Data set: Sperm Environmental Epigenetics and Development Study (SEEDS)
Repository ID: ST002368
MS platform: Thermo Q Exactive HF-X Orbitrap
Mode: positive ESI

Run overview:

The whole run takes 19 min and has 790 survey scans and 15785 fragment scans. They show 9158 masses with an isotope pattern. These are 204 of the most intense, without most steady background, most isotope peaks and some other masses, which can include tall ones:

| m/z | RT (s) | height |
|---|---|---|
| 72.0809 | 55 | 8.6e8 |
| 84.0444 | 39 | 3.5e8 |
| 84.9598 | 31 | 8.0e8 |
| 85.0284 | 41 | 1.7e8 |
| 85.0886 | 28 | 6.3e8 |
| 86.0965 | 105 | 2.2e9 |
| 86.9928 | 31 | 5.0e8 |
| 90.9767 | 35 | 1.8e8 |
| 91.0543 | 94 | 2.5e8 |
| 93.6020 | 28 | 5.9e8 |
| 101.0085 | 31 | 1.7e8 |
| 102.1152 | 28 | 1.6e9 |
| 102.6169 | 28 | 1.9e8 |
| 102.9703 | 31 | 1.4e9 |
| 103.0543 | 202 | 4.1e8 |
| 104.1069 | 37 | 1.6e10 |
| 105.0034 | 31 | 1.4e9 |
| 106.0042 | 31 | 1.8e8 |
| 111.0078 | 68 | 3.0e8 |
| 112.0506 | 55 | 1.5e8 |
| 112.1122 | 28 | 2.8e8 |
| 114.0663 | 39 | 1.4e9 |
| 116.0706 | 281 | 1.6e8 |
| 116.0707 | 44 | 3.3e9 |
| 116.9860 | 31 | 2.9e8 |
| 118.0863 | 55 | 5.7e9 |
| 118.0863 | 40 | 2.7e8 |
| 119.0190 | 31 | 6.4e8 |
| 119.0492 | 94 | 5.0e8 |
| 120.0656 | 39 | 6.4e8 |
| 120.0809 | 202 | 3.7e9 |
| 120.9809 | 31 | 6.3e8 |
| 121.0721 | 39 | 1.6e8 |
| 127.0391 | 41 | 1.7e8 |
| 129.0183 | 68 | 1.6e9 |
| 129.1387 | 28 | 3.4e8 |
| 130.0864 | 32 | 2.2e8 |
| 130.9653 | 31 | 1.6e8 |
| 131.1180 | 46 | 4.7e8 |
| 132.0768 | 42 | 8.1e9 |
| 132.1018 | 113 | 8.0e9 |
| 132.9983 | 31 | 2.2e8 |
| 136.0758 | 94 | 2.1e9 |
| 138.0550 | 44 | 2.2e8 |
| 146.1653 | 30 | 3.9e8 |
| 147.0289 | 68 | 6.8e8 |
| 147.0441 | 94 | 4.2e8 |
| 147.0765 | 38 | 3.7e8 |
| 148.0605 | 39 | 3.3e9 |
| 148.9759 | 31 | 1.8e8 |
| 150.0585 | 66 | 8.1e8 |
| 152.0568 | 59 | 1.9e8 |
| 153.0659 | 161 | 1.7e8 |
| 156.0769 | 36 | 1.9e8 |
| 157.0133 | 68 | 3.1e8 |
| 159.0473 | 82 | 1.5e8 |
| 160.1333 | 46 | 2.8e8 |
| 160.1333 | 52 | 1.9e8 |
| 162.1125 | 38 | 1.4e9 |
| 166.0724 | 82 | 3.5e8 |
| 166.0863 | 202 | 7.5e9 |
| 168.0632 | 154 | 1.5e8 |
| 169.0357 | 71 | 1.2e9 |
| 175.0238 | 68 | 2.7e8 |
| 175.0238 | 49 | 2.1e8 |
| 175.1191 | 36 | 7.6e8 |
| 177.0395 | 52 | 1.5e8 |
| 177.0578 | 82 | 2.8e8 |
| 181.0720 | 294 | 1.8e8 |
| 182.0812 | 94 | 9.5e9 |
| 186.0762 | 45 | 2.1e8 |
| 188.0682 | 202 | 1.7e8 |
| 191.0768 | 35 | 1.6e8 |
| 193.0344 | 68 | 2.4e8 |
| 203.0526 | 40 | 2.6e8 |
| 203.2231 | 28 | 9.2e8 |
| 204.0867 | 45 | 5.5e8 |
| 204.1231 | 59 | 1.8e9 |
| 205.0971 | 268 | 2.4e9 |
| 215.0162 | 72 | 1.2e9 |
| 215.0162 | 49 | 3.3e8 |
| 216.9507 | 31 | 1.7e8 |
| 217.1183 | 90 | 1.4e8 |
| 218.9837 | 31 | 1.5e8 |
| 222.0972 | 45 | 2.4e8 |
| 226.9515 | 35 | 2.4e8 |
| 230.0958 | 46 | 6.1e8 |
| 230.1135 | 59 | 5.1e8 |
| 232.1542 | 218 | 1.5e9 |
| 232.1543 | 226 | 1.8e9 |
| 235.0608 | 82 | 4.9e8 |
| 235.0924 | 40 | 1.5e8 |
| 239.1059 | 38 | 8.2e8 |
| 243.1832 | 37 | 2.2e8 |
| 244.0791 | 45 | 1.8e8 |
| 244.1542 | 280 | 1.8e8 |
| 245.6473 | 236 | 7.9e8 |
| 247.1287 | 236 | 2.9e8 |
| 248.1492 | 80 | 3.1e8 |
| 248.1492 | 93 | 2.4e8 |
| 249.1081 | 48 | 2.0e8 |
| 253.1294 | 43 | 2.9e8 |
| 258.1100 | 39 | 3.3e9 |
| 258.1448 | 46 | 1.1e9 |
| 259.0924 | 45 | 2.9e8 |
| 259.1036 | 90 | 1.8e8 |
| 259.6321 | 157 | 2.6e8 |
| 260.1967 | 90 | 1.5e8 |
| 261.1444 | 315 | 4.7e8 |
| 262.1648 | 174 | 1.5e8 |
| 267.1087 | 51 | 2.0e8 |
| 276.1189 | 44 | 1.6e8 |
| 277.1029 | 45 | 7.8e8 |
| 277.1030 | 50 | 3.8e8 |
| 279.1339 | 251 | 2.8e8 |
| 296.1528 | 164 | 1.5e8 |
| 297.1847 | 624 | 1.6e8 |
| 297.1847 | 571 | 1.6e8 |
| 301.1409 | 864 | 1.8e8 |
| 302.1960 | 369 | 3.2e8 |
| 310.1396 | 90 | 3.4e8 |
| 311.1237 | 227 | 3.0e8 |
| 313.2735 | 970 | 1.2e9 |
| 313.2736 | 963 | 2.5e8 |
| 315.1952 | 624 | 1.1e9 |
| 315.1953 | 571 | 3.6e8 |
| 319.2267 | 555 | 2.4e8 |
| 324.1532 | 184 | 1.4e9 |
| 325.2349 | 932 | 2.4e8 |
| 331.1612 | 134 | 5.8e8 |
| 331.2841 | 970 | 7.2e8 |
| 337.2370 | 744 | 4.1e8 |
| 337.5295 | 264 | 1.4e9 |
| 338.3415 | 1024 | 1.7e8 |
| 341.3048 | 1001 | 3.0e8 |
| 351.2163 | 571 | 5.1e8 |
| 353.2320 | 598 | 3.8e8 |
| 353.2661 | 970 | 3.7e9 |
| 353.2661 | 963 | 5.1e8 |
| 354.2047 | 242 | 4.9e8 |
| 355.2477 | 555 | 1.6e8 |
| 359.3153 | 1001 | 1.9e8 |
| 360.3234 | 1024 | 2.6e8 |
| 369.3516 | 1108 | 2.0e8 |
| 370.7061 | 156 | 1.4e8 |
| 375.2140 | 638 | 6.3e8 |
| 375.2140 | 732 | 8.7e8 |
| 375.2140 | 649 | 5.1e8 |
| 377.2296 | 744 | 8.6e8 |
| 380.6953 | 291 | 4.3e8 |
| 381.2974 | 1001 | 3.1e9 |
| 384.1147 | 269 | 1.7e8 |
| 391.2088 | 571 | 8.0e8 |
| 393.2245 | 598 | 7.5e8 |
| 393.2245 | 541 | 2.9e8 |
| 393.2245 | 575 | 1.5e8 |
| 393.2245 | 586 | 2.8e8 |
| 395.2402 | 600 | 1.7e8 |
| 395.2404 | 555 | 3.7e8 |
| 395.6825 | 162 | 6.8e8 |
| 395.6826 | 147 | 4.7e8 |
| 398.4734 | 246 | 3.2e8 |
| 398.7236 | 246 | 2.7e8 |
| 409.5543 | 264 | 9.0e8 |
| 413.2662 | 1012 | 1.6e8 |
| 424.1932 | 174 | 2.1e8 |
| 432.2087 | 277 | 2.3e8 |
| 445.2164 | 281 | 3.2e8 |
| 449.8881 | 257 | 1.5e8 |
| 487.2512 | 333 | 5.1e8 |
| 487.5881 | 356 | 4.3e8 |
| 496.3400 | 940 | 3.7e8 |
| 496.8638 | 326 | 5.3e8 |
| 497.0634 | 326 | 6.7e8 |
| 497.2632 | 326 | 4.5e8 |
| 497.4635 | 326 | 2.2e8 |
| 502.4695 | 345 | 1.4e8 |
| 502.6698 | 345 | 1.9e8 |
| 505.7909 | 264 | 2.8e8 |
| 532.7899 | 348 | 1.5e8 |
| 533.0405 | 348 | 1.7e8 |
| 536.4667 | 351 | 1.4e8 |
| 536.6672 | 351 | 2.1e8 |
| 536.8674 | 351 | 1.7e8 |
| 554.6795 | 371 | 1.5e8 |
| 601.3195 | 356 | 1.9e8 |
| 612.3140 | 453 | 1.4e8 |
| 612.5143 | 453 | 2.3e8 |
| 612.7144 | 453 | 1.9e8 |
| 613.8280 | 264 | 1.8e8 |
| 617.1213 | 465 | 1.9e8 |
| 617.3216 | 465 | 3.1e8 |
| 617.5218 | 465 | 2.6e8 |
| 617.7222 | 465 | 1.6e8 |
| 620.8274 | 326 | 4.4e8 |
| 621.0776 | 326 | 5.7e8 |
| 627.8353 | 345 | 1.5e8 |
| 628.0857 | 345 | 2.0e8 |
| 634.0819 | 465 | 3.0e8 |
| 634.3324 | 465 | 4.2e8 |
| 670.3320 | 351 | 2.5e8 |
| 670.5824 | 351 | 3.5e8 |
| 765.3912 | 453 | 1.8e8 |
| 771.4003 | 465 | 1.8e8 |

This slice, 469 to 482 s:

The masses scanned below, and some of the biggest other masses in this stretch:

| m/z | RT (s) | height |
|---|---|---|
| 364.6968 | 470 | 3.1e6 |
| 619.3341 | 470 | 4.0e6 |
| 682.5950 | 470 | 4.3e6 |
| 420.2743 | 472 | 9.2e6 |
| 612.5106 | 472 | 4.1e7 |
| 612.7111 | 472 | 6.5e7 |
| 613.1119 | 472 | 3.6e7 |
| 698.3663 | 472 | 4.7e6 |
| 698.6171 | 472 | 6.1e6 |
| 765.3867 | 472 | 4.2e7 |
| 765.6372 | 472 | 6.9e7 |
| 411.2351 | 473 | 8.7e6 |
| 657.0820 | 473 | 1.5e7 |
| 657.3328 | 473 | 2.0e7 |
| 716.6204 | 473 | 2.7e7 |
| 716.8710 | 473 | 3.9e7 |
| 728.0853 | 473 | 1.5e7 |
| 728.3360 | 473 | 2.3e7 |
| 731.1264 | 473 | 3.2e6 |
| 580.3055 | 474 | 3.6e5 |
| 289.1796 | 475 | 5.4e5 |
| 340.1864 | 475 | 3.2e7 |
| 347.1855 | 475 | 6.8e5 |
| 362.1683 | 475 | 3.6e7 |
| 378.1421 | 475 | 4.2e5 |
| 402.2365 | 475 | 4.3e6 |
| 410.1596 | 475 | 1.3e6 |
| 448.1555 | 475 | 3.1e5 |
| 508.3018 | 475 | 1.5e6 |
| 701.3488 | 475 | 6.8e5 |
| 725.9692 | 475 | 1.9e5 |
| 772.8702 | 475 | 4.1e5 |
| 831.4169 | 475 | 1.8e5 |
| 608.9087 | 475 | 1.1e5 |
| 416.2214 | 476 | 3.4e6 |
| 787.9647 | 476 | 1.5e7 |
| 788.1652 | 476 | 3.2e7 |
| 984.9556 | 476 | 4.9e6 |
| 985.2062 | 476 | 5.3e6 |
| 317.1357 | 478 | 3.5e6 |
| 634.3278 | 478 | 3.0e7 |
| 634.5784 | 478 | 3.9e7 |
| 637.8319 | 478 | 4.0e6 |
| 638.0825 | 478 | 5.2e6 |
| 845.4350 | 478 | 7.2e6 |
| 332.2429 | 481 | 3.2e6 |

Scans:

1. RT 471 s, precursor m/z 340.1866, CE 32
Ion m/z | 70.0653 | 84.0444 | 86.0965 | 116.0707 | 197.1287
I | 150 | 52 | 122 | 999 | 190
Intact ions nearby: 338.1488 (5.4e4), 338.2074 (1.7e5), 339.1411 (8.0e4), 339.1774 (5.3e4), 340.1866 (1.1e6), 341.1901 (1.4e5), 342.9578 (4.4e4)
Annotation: Tentatively CCC(C)C(NC(=O)C1CCC(=O)N1)C(=O)N1CCCC1C(=O)O or a related isomer (C16H25N3O5, [M+H]+).
Annotated peaks: 70.0653: C4H8N+; 84.0444: C4H6NO+; 86.0965: C5H12N+; 116.0707: C5H10NO2+; 197.1287: C10H17N2O2+ (loss of C6H9NO3)

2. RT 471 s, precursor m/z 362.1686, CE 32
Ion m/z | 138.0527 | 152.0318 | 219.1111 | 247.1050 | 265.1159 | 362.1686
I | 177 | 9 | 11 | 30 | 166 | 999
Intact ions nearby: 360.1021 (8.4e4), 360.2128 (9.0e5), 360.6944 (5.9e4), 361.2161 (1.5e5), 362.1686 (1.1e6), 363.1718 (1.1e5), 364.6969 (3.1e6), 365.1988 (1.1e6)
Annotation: Appears at about the same time as scan 1, and together they fit one molecule, C16H25N3O5, as [M+H]+ there and [M+Na]+ here. That would make the ion C16H25N3NaO5+.
Chance of each structure for C16H25N3O5 [M+Na]+: 0.29 CCC(C)C(NC(=O)C1CCC(=O)N1)C(=O)N1CCCC1C(=O)O; 0.26 CC(C)CC(NC(=O)C1CCC(=O)N1)C(=O)N1CCCC1C(=O)O; 0.45 something else
Annotated peaks: 138.0527: C5H9NNaO2+; 152.0318: C5H7NNaO3+; 219.1111: C10H16N2NaO2+ (loss of C6H9NO3); 247.1050: C11H16N2NaO3+ (loss of C5H9NO2); 265.1159: C11H18N2NaO4+ (loss of C5H7NO); 362.1686: precursor

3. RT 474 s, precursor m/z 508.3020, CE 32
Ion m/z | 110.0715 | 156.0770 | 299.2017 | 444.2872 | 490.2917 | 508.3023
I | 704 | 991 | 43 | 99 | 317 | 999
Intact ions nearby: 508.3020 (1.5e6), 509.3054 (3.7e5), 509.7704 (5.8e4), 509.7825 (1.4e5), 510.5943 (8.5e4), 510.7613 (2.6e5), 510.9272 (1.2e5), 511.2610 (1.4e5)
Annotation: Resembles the [M+H]+ spectrum of a known compound (CC12CCC(O)CC1CCC1C2C(O)CC2(C)C1CCC2(O)C(CO)NC(Cc1cnc[nH]1)C(=O)O, m/z 506.3225); the precursor differs by +O -CH2. Ion C26H42N3O7+, neutral C26H41N3O7. The link is tentative.
Annotated peaks: 110.0715: C5H8N3+; 156.0770: C6H10N3O2+; 299.2017: C20H27O2+; 508.3023: precursor

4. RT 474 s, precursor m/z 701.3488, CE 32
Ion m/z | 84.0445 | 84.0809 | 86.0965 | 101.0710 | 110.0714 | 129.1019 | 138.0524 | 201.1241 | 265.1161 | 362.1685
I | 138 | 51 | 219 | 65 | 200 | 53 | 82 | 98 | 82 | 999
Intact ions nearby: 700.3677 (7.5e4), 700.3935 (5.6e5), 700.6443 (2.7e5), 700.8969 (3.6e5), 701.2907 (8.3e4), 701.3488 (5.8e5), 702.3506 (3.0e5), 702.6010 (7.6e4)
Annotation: Appears at about the same time as scan 1, and together they fit one molecule, C16H25N3O5, as [M+H]+ there and [2M+Na]+ here. Tentatively CCC(C)C(NC(=O)C1CCC(=O)N1)C(=O)N1CCCC1C(=O)O or a related isomer (C16H25N3O5, [2M+Na]+). This ion alone may not settle the call. The spectrum may be mixed.
Annotated peaks: 84.0445: C4H6NO+; 84.0809: C5H10N+; 86.0965: C5H12N+; 101.0710: C4H9N2O+; 110.0714: C5H8N3+; 129.1019: C6H13N2O+; 138.0524: C5H9NNaO2+; 201.1241: C9H17N2O3+; 265.1161: C11H18N2NaO4+

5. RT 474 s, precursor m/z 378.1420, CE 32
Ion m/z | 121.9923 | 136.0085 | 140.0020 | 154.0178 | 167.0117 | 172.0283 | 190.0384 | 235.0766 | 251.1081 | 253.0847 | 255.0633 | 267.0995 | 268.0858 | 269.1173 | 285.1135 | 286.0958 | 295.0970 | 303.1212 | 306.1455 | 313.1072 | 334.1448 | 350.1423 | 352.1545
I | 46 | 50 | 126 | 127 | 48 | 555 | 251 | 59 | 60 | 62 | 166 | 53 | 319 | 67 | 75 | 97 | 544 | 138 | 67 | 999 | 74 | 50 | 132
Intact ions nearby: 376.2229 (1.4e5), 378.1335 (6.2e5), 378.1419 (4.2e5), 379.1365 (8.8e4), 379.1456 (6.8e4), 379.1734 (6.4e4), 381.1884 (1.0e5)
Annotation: Comes out with scan 1, and the two masses fit one molecule, C16H25N3O5, as [M+H]+ there and [M+K]+ here. Without that clue: Candidate ion formulas, none certain: C14H25N3O7P+ 0.09. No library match. The spectrum may be mixed.

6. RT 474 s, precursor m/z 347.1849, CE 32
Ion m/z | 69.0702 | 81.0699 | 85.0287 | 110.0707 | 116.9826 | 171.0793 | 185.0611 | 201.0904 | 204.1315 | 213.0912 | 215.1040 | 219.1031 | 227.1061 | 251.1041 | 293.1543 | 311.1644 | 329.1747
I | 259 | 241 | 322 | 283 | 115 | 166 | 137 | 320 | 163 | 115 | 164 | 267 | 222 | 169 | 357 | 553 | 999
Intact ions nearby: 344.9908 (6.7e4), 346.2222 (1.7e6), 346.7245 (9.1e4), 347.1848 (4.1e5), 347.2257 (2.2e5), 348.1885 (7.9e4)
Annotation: The ion is C20H27O5+.
Annotated peaks: 69.0702: C5H9+; 81.0699: C6H9+; 85.0287: C4H5O2+; 116.9826: C3HO5+; 201.0904: C13H13O2+ (loss of C7H14O3); 213.0912: C14H13O2+ (loss of C6H14O3); 227.1061: C15H15O2+ (loss of C5H12O3); 293.1543: C20H21O2+ (loss of 3 H2O); 311.1644: C20H23O3+ (loss of 2 H2O); 329.1747: C20H25O4+ (loss of H2O)

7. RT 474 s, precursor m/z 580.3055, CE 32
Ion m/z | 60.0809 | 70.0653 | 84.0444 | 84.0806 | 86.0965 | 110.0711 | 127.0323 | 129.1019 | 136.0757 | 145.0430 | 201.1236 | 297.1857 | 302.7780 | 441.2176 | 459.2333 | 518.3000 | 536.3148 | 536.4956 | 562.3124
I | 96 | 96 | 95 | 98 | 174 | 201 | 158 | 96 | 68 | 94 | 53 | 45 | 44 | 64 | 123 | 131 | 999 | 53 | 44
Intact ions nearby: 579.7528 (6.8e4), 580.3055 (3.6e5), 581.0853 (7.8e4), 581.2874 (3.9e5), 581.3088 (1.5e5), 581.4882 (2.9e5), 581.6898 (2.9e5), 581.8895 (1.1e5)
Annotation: Neutral losses: CO2 to 536.3148. Small ions: 136.0757 C8H10NO+, 110.0711 C5H8N3+, 86.0965 C5H12N+, 84.0806 C5H10N+, 84.0444 C4H6NO+, 70.0653 C4H8N+, 60.0809 C3H10N+. Possible markers: 110.0711 (histidine immonium), 86.0965 (leucine or isoleucine immonium). Candidate ion formulas, none certain: C29H46N3O7S+ 0.48. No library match.

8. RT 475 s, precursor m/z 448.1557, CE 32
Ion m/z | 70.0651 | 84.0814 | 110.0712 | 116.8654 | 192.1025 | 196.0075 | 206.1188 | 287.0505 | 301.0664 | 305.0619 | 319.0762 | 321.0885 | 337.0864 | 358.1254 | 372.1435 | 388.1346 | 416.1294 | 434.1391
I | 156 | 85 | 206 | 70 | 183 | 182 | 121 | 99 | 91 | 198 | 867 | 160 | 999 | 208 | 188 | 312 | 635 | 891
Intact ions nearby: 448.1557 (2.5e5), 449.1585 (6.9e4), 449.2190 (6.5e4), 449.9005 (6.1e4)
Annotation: Neutral losses: CH4O to 416.1294, C2H4O2 to 388.1346. Small ions: 110.0712 C5H8N3+, 84.0814 C5H10N+, 70.0651 C4H8N+. Possible markers: 110.0712 (histidine immonium), 70.0651 (proline immonium). Formula: undetermined. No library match.

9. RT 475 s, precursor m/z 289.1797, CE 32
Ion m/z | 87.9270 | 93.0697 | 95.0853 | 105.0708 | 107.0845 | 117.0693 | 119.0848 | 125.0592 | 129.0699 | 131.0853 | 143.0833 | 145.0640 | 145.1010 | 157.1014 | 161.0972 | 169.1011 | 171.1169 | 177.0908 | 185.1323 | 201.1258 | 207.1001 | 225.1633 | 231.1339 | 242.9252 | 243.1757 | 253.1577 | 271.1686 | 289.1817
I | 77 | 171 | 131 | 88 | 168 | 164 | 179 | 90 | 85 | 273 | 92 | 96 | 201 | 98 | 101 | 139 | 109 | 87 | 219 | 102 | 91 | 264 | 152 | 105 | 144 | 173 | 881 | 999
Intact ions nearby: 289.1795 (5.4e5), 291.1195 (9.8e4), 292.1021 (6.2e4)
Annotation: The ion is C18H25O3+.
Annotated peaks: 93.0697: C7H9+ (loss of C11H16O3); 95.0853: C7H11+ (loss of C11H14O3); 105.0708: C8H9+ (loss of C10H16O3); 117.0693: C9H9+ (loss of C9H16O3); 119.0848: C9H11+ (loss of C9H14O3); 125.0592: C7H9O2+ (loss of C11H16O); 129.0699: C10H9+ (loss of C8H16O3); 131.0853: C10H11+ (loss of C8H14O3); 145.0640: C10H9O+ (loss of C8H16O2); 145.1010: C11H13+ (loss of C7H12O3); 157.1014: C12H13+ (loss of C6H12O3); 169.1011: C13H13+ (loss of C5H12O3); 171.1169: C13H15+ (loss of C5H10O3); 177.0908: C11H13O2+ (loss of C7H12O); 185.1323: C14H17+ (loss of C4H8O3); 225.1633: C17H21+ (loss of CH2O2 + H2O); 271.1686: C18H23O2+ (loss of H2O); 289.1817: precursor

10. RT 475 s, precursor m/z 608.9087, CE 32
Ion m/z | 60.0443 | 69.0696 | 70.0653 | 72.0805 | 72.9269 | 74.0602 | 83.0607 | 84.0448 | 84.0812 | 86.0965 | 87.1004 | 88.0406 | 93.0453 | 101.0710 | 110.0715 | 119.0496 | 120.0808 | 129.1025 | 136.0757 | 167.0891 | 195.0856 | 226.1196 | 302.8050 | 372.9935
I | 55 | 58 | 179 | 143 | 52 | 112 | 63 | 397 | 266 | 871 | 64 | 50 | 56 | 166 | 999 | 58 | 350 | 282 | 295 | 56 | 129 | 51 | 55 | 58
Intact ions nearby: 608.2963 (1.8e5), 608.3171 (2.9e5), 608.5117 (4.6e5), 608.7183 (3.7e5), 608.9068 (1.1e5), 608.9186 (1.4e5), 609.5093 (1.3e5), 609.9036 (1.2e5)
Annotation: Small ions: 136.0757 C8H10NO+, 129.1025 C6H13N2O+, 120.0808 C8H10N+, 110.0715 C5H8N3+, 101.0710 C4H9N2O+, 93.0453 C5H5N2+, 86.0965 C5H12N+, 84.0812 C5H10N+, 84.0448 C4H6NO+, 83.0607 C4H7N2+, 74.0602 C3H8NO+, 72.0805 C4H10N+, 70.0653 C4H8N+, 69.0696 C5H9+, 60.0443 C2H6NO+. Possible markers: 136.0757 (tyrosine immonium), 120.0808 (phenylalanine immonium), 110.0715 (histidine immonium). Formula: undetermined. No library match. The spectrum may be mixed.

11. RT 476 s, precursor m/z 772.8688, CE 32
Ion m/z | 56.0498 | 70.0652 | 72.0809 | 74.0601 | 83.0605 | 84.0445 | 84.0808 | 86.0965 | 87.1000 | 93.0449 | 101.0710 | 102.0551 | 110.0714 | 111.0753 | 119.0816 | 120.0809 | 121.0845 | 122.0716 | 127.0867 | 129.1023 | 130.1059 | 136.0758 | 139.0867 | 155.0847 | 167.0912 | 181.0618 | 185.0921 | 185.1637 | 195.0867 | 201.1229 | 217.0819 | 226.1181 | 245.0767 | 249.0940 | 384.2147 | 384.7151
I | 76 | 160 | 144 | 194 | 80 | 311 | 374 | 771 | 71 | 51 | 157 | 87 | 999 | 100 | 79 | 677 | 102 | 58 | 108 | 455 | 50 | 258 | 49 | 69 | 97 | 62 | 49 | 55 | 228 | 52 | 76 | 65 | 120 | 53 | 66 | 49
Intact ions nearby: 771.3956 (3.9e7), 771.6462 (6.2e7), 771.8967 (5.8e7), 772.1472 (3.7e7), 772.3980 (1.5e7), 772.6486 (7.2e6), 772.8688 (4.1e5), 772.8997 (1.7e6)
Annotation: Small ions: 136.0758 C8H10NO+, 129.1023 C6H13N2O+, 127.0867 C6H11N2O+, 122.0716 C6H8N3+, 120.0809 C8H10N+, 119.0816 C4H11N2O2+, 110.0714 C5H8N3+, 102.0551 C4H8NO2+, 101.0710 C4H9N2O+, 93.0449 C5H5N2+, 86.0965 C5H12N+, 84.0808 C5H10N+, 84.0445 C4H6NO+, 83.0605 C4H7N2+, 74.0601 C3H8NO+, 72.0809 C4H10N+, 70.0652 C4H8N+, 56.0498 C3H6N+. Possible markers: 136.0758 (tyrosine immonium), 120.0809 (phenylalanine immonium), 110.0714 (histidine immonium). Formula: undetermined. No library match. The spectrum may be mixed.

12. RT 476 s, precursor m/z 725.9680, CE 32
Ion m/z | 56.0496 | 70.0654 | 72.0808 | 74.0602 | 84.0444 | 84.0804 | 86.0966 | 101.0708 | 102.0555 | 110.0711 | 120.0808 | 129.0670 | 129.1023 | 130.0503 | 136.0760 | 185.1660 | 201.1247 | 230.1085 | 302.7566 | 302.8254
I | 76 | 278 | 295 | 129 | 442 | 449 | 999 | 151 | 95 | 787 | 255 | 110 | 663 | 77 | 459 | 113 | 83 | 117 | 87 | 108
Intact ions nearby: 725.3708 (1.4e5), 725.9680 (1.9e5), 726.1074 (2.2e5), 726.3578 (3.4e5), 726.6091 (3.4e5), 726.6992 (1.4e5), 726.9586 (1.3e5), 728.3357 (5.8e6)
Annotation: Small ions: 136.0760 C8H10NO+, 130.0503 C5H8NO3+, 129.1023 C6H13N2O+, 120.0808 C8H10N+, 110.0711 C5H8N3+, 102.0555 C4H8NO2+, 101.0708 C4H9N2O+, 86.0966 C5H12N+, 84.0804 C5H10N+, 84.0444 C4H6NO+, 74.0602 C3H8NO+, 72.0808 C4H10N+, 70.0654 C4H8N+, 56.0496 C3H6N+. Possible markers: 136.0760 (tyrosine immonium), 120.0808 (phenylalanine immonium), 110.0711 (histidine immonium). Formula: undetermined. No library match. The spectrum may be mixed.

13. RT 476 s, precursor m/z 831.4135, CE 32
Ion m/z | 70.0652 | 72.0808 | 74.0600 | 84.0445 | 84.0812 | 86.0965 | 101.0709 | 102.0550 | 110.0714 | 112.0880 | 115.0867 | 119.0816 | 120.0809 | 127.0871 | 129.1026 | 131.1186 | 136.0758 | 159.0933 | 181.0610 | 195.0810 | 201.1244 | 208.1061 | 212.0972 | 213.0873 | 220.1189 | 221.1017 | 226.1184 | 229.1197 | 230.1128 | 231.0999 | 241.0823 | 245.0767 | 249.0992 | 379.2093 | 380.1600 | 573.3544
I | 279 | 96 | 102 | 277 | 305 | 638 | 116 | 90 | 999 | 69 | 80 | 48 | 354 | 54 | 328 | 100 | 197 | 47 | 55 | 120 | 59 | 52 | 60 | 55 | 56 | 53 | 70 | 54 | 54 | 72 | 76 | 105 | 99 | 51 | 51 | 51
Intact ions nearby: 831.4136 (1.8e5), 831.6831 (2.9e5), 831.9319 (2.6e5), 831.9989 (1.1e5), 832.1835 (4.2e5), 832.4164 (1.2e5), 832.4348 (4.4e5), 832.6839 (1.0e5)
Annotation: Small ions: 136.0758 C8H10NO+, 131.1186 C6H15N2O+, 129.1026 C6H13N2O+, 127.0871 C6H11N2O+, 120.0809 C8H10N+, 115.0867 C5H11N2O+, 110.0714 C5H8N3+, 102.0550 C4H8NO2+, 101.0709 C4H9N2O+, 86.0965 C5H12N+, 84.0812 C5H10N+, 84.0445 C4H6NO+, 74.0600 C3H8NO+, 72.0808 C4H10N+, 70.0652 C4H8N+. Possible markers: 136.0758 (tyrosine immonium), 120.0809 (phenylalanine immonium), 110.0714 (histidine immonium). Formula: undetermined. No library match. The spectrum may be mixed.

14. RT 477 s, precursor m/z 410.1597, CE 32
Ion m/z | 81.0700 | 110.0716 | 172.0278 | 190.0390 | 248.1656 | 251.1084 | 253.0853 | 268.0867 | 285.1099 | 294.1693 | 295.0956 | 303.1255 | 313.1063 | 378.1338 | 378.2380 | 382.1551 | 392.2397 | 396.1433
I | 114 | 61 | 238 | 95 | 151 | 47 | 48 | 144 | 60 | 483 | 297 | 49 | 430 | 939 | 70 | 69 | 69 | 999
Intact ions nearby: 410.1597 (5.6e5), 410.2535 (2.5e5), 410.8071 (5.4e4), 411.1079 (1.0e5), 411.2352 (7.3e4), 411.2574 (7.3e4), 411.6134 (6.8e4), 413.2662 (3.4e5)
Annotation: Neutral losses: CH4O to 378.1338. Small ions: 110.0716 C5H8N3+, 81.0700 C6H9+. Formula: undetermined. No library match.

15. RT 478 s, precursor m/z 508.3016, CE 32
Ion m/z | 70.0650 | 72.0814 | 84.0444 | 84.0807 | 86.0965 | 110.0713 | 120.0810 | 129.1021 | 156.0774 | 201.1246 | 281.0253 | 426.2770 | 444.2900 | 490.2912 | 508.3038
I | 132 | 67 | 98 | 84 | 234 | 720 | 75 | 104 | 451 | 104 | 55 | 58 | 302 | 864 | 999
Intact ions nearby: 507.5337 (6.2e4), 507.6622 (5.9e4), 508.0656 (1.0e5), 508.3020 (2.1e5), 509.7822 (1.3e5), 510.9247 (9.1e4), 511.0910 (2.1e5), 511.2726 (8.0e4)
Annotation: Best ion formula, uncertain: C26H42N3O7+.
Annotated peaks: 70.0650: C4H8N+; 72.0814: C4H10N+; 84.0444: C4H6NO+; 84.0807: C5H10N+; 86.0965: C5H12N+; 110.0713: C5H8N3+; 120.0810: C8H10N+; 129.1021: C6H13N2O+; 156.0774: C6H10N3O2+; 426.2770: C25H36N3O3+; 490.2912: C26H40N3O6+ (loss of H2O); 508.3038: precursor

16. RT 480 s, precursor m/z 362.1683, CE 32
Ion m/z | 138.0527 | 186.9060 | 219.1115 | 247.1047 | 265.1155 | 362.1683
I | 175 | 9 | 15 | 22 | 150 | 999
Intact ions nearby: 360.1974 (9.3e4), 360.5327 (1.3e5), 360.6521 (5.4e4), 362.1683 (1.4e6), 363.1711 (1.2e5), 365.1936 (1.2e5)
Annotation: Appears at about the same time as scan 1, and the two masses fit one molecule, C16H25N3O5, as [M+H]+ there and [M+Na]+ here. That would make the ion C16H25N3NaO5+.
Chance of each structure for C16H25N3O5 [M+Na]+: 0.29 CCC(C)C(NC(=O)C1CCC(=O)N1)C(=O)N1CCCC1C(=O)O; 0.26 CC(C)CC(NC(=O)C1CCC(=O)N1)C(=O)N1CCCC1C(=O)O; 0.45 something else
Annotated peaks: 138.0527: C5H9NNaO2+; 219.1115: C10H16N2NaO2+ (loss of C6H9NO3); 247.1047: C11H16N2NaO3+ (loss of C5H9NO2); 265.1155: C11H18N2NaO4+ (loss of C5H7NO); 362.1683: precursor

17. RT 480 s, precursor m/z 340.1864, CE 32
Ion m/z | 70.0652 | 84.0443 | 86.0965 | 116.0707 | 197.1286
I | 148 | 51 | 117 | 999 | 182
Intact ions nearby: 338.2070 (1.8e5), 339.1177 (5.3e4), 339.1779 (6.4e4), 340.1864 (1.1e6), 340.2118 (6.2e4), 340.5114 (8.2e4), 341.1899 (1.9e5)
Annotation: Tentatively CCC(C)C(NC(=O)C1CCC(=O)N1)C(=O)N1CCCC1C(=O)O or a related isomer (C16H25N3O5, [M+H]+).
Annotated peaks: 70.0652: C4H8N+; 84.0443: C4H6NO+; 86.0965: C5H12N+; 116.0707: C5H10NO2+; 197.1286: C10H17N2O2+ (loss of C6H9NO3)

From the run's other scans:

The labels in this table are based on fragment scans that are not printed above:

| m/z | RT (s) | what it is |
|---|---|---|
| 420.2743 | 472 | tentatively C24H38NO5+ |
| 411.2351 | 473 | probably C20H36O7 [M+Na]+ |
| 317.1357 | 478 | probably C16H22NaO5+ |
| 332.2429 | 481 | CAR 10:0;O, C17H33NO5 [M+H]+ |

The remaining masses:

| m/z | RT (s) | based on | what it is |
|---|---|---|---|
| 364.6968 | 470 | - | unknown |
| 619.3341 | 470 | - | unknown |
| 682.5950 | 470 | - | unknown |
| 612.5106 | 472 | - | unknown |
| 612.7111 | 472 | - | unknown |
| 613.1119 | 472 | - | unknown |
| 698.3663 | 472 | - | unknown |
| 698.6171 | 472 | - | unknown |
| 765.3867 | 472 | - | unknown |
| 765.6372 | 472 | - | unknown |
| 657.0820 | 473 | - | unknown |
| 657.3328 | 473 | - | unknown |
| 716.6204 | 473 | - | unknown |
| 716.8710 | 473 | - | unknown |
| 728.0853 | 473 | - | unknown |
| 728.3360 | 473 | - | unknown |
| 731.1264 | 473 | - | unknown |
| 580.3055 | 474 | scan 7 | unknown |
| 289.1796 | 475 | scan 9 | C18H25O3+ |
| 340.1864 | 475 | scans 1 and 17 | tentatively CCC(C)C(NC(=O)C1CCC(=O)N1)C(=O)N1CCCC1C(=O)O or an isomer, C16H25N3O5 [M+H]+ |
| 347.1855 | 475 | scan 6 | C20H27O5+ |
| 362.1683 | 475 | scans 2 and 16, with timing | probably [M+Na]+ of the molecule that gives 340.1864 (tentatively CCC(C)C(NC(=O)C1CCC(=O)N1)C(=O)N1CCCC1C(=O)O or an isomer) |
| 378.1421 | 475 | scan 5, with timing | probably [M+K]+ of the molecule that gives 340.1864 (tentatively CCC(C)C(NC(=O)C1CCC(=O)N1)C(=O)N1CCCC1C(=O)O or an isomer) |
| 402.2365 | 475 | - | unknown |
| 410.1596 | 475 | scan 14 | unknown |
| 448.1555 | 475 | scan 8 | unknown |
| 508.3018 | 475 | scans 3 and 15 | probably C26H41N3O7 [M+H]+ |
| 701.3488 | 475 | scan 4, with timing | probably [2M+Na]+ of the molecule that gives 340.1864 (tentatively CCC(C)C(NC(=O)C1CCC(=O)N1)C(=O)N1CCCC1C(=O)O or an isomer) |
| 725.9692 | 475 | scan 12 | unknown |
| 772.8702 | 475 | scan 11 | unknown |
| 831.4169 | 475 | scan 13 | unknown |
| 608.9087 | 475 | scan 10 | unknown |
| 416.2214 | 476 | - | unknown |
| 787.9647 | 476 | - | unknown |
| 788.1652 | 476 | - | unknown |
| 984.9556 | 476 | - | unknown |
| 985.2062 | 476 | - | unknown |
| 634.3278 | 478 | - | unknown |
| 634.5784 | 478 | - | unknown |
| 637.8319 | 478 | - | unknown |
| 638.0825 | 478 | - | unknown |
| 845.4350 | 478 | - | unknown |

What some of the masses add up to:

- At 475 s, 4 masses probably come from one molecule, tentatively CCC(C)C(NC(=O)C1CCC(=O)N1)C(=O)N1CCCC1C(=O)O or an isomer (C16H25N3O5): 340.1864 [M+H]+, 362.1683 [M+Na]+, 378.1421 [M+K]+ and 701.3488 [2M+Na]+.